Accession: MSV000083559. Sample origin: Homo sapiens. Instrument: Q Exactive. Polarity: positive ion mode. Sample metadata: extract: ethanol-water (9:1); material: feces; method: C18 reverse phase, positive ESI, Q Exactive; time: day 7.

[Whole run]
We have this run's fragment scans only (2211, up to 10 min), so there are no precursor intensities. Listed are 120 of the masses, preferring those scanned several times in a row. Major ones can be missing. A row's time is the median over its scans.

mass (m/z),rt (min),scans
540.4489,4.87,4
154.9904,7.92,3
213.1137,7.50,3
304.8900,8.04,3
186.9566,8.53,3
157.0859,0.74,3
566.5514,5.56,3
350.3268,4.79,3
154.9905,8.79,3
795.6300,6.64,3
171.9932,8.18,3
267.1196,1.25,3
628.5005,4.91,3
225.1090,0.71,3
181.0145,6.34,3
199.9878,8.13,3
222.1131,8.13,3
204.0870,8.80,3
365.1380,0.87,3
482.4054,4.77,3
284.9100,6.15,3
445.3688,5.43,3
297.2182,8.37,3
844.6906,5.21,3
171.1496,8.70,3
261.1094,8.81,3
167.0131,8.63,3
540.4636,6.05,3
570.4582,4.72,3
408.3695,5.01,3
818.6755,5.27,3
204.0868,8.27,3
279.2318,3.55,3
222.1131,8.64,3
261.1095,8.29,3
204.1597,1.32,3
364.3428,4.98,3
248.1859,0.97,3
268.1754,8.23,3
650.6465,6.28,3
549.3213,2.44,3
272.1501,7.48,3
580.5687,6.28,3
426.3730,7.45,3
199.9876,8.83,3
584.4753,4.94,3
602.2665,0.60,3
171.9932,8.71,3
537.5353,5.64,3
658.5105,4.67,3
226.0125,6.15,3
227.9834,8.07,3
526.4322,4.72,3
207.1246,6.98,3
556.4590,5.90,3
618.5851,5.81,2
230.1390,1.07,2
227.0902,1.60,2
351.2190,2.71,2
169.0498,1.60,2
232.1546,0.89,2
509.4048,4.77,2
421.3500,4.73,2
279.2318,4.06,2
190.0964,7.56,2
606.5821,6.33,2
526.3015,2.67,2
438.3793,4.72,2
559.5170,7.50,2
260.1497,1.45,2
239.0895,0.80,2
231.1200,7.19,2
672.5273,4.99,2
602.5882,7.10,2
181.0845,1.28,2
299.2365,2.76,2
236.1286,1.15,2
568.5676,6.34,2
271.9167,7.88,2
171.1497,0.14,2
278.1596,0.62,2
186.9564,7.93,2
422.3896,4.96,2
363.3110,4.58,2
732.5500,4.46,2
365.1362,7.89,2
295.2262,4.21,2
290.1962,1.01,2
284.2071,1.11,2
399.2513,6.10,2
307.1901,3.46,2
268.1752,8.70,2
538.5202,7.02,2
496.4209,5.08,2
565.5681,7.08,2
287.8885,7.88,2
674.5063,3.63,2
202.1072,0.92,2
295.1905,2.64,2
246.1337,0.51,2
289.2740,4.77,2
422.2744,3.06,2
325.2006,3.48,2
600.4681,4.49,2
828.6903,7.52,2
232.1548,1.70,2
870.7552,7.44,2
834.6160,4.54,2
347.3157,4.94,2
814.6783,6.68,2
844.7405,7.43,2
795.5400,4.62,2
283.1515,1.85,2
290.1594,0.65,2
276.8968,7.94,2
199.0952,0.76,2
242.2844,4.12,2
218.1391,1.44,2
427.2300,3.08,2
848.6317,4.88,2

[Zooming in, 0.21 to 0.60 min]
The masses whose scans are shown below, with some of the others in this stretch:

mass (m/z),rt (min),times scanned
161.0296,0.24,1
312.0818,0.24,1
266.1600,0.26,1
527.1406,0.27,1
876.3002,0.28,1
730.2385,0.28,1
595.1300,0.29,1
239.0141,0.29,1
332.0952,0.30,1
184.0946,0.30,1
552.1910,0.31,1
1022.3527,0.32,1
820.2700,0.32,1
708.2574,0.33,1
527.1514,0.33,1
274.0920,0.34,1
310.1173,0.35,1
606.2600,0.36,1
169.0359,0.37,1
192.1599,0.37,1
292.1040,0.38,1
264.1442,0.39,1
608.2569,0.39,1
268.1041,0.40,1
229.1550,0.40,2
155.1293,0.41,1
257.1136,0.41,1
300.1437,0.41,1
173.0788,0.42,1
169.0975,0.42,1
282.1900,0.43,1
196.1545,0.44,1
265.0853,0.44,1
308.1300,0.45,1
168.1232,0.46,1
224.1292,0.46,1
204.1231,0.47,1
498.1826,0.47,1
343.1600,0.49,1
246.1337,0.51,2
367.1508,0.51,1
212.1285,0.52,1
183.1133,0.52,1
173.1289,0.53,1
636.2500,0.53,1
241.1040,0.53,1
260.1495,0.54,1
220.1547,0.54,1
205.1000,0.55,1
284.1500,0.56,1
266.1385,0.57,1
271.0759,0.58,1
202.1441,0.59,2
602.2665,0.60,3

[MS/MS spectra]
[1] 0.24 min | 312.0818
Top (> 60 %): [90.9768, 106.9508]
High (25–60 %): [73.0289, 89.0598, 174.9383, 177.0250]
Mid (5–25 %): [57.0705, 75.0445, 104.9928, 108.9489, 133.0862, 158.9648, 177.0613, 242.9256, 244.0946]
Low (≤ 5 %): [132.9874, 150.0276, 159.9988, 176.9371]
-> Low-mass fragments fit 133.0862 C6H13O3+, 89.0598 C4H9O2+, 75.0445 C3H7O2+, 73.0289 C3H5O2+, 57.0705 C4H9+. No formula scored well. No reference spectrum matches.

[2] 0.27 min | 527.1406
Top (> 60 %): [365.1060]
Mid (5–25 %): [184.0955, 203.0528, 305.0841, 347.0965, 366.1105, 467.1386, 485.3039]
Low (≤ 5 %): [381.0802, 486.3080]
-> Ranked ion formulas (unconfirmed): C20H29N2NaO11P+, score 0.47. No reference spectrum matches.

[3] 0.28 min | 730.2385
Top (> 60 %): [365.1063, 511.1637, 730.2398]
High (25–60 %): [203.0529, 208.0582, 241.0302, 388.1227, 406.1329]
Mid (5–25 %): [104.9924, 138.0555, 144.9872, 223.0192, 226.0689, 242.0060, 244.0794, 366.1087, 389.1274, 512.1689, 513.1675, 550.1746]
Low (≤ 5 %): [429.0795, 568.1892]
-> Neutral losses: C6H12O6 to 550.1746, C12H20O10 to 406.1329. Likely Glycan LNT, CC(=O)NC1C(OC2C(O)C(CO)OC(OC3C(CO)OC(O)C(O)C3O)C2O)OC(CO)C(O)C1OC1OC(CO)C(O)C(O)C1O or a close isomer (C26H45NO21, [M+Na]+).
Candidates for C26H45NO21 [M+Na]+, with the chance of each:
Glycan LNT, CC(=O)NC1C(OC2C(O)C(CO)OC(OC3C(CO)OC(O)C(O)C3O)C2O)OC(CO)C(O)C1OC1OC(CO)C(O)C(O)C1O: 8%
beta-Gal-(1->3)-GlcNAc-(1->3)-Gal-(1->3)-Glc, CC(=O)NC1C(OC2C(O)C(CO)OC(OC3C(O)C(O)OC(CO)C3O)C2O)OC(CO)C(O)C1OC1OC(CO)C(O)C(O)C1O: 8%
none of these: 84%

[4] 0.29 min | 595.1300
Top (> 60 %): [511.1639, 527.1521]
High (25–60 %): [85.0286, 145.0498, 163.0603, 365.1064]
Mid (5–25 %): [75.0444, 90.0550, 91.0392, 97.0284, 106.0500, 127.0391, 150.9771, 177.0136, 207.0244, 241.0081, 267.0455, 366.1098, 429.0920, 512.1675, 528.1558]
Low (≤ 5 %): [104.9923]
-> Low-mass fragments fit 106.0500 C3H8NO3+, 91.0392 C3H7O3+, 90.0550 C3H8NO2+, 85.0286 C4H5O2+, 75.0444 C3H7O2+. No formula scored well. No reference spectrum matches.

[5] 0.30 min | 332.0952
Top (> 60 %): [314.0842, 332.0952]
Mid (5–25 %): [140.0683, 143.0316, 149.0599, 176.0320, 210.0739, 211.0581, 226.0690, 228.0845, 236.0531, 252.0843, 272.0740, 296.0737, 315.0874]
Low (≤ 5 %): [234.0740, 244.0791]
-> Losses: H2O (water) to 314.0842. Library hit: N-acetylneuraminate; C11H19NO9; [M+Na]+; CC(=O)NC1C(O)CC(O)(C(=O)O)OC1C(O)C(O)CO. No standard was run, so an isomer is possible.

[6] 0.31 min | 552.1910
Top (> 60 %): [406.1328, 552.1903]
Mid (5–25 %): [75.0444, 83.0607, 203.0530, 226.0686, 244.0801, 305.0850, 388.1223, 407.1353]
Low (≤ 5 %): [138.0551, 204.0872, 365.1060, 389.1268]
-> Peaks explained: 388.1223 C14H23NNaO10+, 305.0850 C10H18NaO9+, 244.0801 C8H15NNaO6+, 203.0530 C6H12NaO6+. Level 2: Glycan H-Trisaccharide | C20H35NO15 | [M+Na]+ | CC(=O)NC1C(O)OC(CO)C(OC2OC(CO)C(O)C(O)C2OC2OC(C)C(O)C(O)C2O)C1O Isomers are not excluded.

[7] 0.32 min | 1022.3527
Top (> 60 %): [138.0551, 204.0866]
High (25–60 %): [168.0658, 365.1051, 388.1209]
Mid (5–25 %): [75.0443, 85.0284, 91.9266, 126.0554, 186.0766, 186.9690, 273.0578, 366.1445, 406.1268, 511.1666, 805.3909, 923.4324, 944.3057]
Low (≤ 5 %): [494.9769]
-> Likely formula C38H65NO29 ([M+Na]+, ion C38H65NNaO29+). Another ion of the same compound would help confirm this.

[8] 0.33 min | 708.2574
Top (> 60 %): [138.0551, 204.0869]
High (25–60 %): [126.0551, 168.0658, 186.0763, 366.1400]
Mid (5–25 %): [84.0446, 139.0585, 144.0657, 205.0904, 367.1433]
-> Appears at about the same time as scan 3, and together they fit one molecule, C26H45NO21, as [M+Na]+ there and [M+H]+ here. From this scan alone: Assigned product ions: 204.0869 C8H14NO5+, 168.0658 C8H10NO3+, 138.0551 C7H8NO2+, 126.0551 C6H8NO2+. Tentatively (a-mannosyl)2-b-mannosyl-N-acetylglucosamine, CC(=O)NC1C(O)OC(CO)C(OC2OC(CO)C(O)C(OC3OC(CO)C(O)C(OC4OC(CO)C(O)C(O)C4O)C3O)C2O)C1O or a related isomer (C26H45NO21, [M+H]+).

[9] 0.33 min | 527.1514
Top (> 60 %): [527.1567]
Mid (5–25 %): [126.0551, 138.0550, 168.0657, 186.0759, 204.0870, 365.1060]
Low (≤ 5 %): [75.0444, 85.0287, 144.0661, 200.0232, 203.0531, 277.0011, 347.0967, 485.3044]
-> Low-mass fragments fit 144.0661 C6H10NO3+, 75.0444 C3H7O2+. No formula scored well. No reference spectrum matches.

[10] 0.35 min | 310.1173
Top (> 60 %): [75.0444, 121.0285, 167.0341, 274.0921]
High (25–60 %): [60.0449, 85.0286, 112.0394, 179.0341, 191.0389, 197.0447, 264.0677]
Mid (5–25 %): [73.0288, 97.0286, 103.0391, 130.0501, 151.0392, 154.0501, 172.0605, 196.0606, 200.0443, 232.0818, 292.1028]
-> Low-mass fragments fit 112.0394 C5H6NO2+, 85.0286 C4H5O2+, 75.0444 C3H7O2+, 73.0288 C3H5O2+, 60.0449 C2H6NO+. No formula scored well. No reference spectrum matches.

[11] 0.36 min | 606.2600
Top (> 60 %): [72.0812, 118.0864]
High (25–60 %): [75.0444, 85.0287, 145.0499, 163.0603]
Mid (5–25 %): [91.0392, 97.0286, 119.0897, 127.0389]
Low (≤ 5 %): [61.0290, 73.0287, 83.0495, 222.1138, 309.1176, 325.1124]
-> Assigned product ions: 118.0864 C5H12NO2+, 72.0812 C4H10N+. Best ion formula, uncertain: C23H44NO17+.

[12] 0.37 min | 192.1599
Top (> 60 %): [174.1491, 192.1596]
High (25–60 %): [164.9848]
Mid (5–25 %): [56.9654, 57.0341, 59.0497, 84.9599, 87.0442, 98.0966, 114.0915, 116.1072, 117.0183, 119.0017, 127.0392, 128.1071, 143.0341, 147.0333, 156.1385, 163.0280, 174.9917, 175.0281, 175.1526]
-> Neutral losses: H2O to 174.1491, 2 H2O to 156.1385. Peaks explained: 174.1491 C9H20NO2+, 156.1385 C9H18NO+, 98.0966 C6H12N+. [M+H]+ of C9H21NO3; best candidate, uncertain: Triisopropanolamine, CC(O)CN(CC(C)O)CC(C)O.

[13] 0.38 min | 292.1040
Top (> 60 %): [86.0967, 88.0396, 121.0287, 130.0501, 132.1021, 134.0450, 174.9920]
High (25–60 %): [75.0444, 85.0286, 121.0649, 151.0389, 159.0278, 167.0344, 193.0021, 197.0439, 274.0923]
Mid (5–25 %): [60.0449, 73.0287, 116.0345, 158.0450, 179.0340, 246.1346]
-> Neutral losses: C6H10O5 to 130.0501. Assigned ions: 134.0450 C4H8NO4+, 132.1021 C6H14NO2+, 121.0287 C7H5O2+, 88.0396 C3H6NO2+. Tentatively N-acetylneuraminate, CC(=O)NC1C(O)CC(O)(C(=O)O)OC1C(O)C(O)CO or a related isomer (C11H19NO9, [M+H-H2O]+).
Candidates, with the chance of each:
N-acetylneuraminate, CC(=O)NC1C(O)CC(O)(C(=O)O)OC1C(O)C(O)CO as [M+H-H2O]+: 45%
5-N-Acetyl-2-deoxy-2,3-didehydro-neuraminic acid, CC(=O)NC1C(O)C=C(C(=O)O)OC1C(O)C(O)CO as [M+H]+: 11%
none of these: 44%

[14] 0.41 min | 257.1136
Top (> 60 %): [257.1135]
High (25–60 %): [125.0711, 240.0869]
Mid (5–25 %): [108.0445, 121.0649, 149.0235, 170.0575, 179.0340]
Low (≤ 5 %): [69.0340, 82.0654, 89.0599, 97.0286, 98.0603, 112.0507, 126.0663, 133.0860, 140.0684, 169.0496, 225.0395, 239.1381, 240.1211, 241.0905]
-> Neutral losses: NH3 to 240.0869, C5H8O4 to 125.0711. Assigned product ions: 240.0869 C11H14NO5+, 125.0711 C6H9N2O+. [M+H]+ of C11H16N2O5; best candidate, uncertain: 1-(beta-Ribofuranosyl)-1,4-dihydronicotinamide, NC(=O)C1=CN(C2OC(CO)C(O)C2O)C=CC1.
Candidates for C11H16N2O5 [M+H]+, with the chance of each:
1-(beta-Ribofuranosyl)-1,4-dihydronicotinamide, NC(=O)C1=CN(C2OC(CO)C(O)C2O)C=CC1: 54%
NC(=O)C1=CN(C2(O)COC(CO)C2O)C=CC1: 3%
none of these: 43%

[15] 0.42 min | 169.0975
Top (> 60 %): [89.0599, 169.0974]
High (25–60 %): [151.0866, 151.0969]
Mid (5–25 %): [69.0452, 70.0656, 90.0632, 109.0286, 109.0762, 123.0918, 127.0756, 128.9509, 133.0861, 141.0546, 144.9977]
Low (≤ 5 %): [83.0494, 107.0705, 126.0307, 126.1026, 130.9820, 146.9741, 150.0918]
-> Neutral losses: H2O to 151.0866, C2H4O2 to 109.0762. Likely formula C8H12N2O2 ([M+H]+, ion C8H13N2O2+).

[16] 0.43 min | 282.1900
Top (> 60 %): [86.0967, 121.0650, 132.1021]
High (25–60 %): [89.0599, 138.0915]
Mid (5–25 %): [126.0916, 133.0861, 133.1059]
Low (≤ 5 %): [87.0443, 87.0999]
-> Fragments: 132.1021 C6H14NO2+, 121.0650 C8H9O+, 86.0967 C5H12N+. Likely formula C12H27NO6 ([M+H]+, ion C12H28NO6+).
Candidates for C12H27NO6 [M+H]+, with the chance of each:
OCCOCCOCCOCCN(CCO)CCO: 18%
OCCOCCNCCOCCOCCOCCO: 7%
none of these: 75%

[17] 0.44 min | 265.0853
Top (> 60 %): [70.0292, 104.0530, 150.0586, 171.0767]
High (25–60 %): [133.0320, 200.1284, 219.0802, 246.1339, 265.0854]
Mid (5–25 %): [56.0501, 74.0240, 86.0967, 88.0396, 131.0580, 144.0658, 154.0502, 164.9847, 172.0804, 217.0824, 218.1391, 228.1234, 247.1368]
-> Neutral losses: CH2O2 to 219.0802. Assigned product ions: 171.0767 C7H11N2O3+, 150.0586 C5H12NO2S+, 70.0292 C3H4NO+. Likely CSCCC(NC(=O)CC(N)C(=O)O)C(=O)O (C9H16N2O5S, [M+H]+).
Candidates for C9H16N2O5S [M+H]+, with the chance of each:
CSCCC(NC(=O)CC(N)C(=O)O)C(=O)O: 78%
none of these: 22%

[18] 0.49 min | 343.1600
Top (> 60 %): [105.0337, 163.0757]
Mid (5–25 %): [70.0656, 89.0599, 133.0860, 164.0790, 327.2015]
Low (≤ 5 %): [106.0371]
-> Low-mass fragments fit 89.0599 C4H9O2+, 70.0656 C4H8N+. No formula scored well. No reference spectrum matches.

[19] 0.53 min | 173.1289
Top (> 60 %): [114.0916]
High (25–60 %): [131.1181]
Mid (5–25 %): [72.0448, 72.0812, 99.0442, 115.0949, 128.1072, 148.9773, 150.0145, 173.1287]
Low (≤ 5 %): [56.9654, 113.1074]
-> Assigned ions: 131.1181 C6H15N2O+, 128.1072 C7H14NO+, 114.0916 C6H12NO+, 72.0812 C4H10N+. Putatively N-(4-acetamidobutyl)acetamide (C8H16N2O2, [M+H]+): CC(=O)NCCCCNC(C)=O

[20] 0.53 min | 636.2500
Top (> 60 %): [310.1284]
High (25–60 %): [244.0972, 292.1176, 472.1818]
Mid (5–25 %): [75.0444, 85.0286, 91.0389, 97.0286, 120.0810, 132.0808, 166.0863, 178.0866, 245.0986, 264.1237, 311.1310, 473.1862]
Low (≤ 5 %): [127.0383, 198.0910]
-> Assigned product ions: 472.1818 C21H30NO11+, 310.1284 C15H20NO6+, 292.1176 C15H18NO5+, 244.0972 C14H14NO3+, 166.0863 C9H12NO2+, 75.0444 C3H7O2+. Ion formula C27H42NO16+; adduct and structure open. Likely class: Organooxygen compounds.

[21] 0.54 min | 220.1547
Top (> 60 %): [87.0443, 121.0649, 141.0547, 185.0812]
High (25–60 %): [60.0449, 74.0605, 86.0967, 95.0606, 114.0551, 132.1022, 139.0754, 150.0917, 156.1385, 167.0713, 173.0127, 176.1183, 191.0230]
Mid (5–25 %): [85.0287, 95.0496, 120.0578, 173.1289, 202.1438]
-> Fragments: 121.0649 C8H9O+, 87.0443 C4H7O2+. Ion formula C10H22NO4+; adduct and structure open.

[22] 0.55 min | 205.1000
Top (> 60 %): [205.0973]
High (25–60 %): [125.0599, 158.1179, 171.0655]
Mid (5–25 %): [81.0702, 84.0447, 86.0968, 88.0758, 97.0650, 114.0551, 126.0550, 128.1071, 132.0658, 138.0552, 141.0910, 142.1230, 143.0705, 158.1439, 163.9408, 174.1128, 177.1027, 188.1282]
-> Low-mass fragments fit 158.1179 C8H16NO2+, 142.1230 C8H16NO+, 86.0968 C5H12N+, 84.0447 C4H6NO+, 81.0702 C6H9+. No formula scored well. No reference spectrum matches.

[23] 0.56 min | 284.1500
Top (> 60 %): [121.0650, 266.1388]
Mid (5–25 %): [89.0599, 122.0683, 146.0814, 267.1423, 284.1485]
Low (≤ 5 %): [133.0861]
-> Assigned product ions: 266.1388 C14H20NO4+, 146.0814 C6H12NO3+, 133.0861 C6H13O3+, 121.0650 C8H9O+, 89.0599 C4H9O2+. Likely formula C14H21NO5 ([M+H]+, ion C14H22NO5+).

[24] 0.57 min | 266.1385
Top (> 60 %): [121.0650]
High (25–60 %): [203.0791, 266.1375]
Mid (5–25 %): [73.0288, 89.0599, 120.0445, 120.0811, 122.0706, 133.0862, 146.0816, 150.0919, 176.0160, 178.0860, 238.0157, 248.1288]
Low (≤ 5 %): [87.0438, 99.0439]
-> Comes out with scan 23, and together they fit one molecule, C14H21NO5, as [M+H]+ there and [M+H-H2O]+ here. So this ion is probably C14H20NO4+.

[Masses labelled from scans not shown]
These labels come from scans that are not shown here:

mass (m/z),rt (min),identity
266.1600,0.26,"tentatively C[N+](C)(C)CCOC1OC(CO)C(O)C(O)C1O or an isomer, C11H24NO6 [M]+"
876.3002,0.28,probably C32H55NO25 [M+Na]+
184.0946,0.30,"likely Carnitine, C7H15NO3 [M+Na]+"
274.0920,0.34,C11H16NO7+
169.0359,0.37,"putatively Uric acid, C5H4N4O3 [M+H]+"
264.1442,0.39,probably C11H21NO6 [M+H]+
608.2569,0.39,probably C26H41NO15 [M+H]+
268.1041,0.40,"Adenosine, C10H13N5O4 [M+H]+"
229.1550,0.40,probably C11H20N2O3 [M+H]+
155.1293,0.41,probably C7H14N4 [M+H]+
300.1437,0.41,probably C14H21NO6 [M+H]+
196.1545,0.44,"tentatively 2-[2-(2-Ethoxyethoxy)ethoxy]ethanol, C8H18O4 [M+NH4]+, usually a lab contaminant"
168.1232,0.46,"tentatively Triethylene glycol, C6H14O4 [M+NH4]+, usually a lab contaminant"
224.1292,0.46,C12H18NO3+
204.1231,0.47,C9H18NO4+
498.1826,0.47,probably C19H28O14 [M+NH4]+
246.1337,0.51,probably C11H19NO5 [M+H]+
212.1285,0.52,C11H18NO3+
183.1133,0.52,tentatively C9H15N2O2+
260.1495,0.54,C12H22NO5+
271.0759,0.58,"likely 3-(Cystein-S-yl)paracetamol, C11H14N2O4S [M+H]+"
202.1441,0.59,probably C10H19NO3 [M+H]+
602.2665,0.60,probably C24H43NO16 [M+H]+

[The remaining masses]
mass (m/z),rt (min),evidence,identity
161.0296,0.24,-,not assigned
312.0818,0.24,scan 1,not assigned
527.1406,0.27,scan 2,not assigned
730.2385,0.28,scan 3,"likely Glycan LNT or an isomer, C26H45NO21 [M+Na]+"
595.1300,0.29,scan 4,not assigned
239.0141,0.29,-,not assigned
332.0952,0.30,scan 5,"putatively N-acetylneuraminate, C11H19NO9 [M+Na]+"
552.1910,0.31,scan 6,"putatively Glycan H-Trisaccharide or an isomer, C20H35NO15 [M+Na]+"
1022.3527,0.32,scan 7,probably C38H65NO29 [M+Na]+
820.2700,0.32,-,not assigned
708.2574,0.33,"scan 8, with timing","tentatively (a-mannosyl)2-b-mannosyl-N-acetylglucosamine or an isomer, C26H45NO21 [M+H]+, though it may just be [M+H]+ of the molecule that gives 730.2385 (likely Glycan LNT or an isomer)"
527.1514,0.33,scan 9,not assigned
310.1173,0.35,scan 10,not assigned
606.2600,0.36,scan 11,tentatively C23H44NO17+
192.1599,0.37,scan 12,"tentatively Triisopropanolamine, C9H21NO3 [M+H]+, usually a lab contaminant"
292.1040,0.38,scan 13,"tentatively N-acetylneuraminate or an isomer, C11H19NO9 [M+H-H2O]+"
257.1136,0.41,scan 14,"tentatively 1-(beta-Ribofuranosyl)-1,4-dihydronicotinamide, C11H16N2O5 [M+H]+"
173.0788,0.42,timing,"probably [M+Na]+ of the molecule that gives 168.1232 (tentatively Triethylene glycol), usually a lab contaminant"
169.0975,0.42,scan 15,probably C8H12N2O2 [M+H]+
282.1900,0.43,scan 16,probably C12H27NO6 [M+H]+
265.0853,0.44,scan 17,"likely CSCCC(NC(=O)CC(N)C(=O)O)C(=O)O, C9H16N2O5S [M+H]+"
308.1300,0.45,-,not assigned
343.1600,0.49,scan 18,not assigned
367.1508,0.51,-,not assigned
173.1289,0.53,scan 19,"putatively N-(4-acetamidobutyl)acetamide, C8H16N2O2 [M+H]+"
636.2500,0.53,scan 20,C27H42NO16+
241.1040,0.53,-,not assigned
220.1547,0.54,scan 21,C10H22NO4+
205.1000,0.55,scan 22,not assigned
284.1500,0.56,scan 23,probably C14H21NO5 [M+H]+
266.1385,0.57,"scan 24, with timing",probably [M+H-H2O]+ of the molecule that gives 284.1500 (C14H21NO5)

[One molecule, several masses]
- At 0.46 min, 2 masses probably come from one molecule, tentatively Triethylene glycol (C6H14O4), usually a lab contaminant: 168.1232 [M+NH4]+ and 173.0788 [M+Na]+.
- At 0.56 min, 2 masses probably come from one molecule, C14H21NO5: 284.1500 [M+H]+ and 266.1385 [M+H-H2O]+.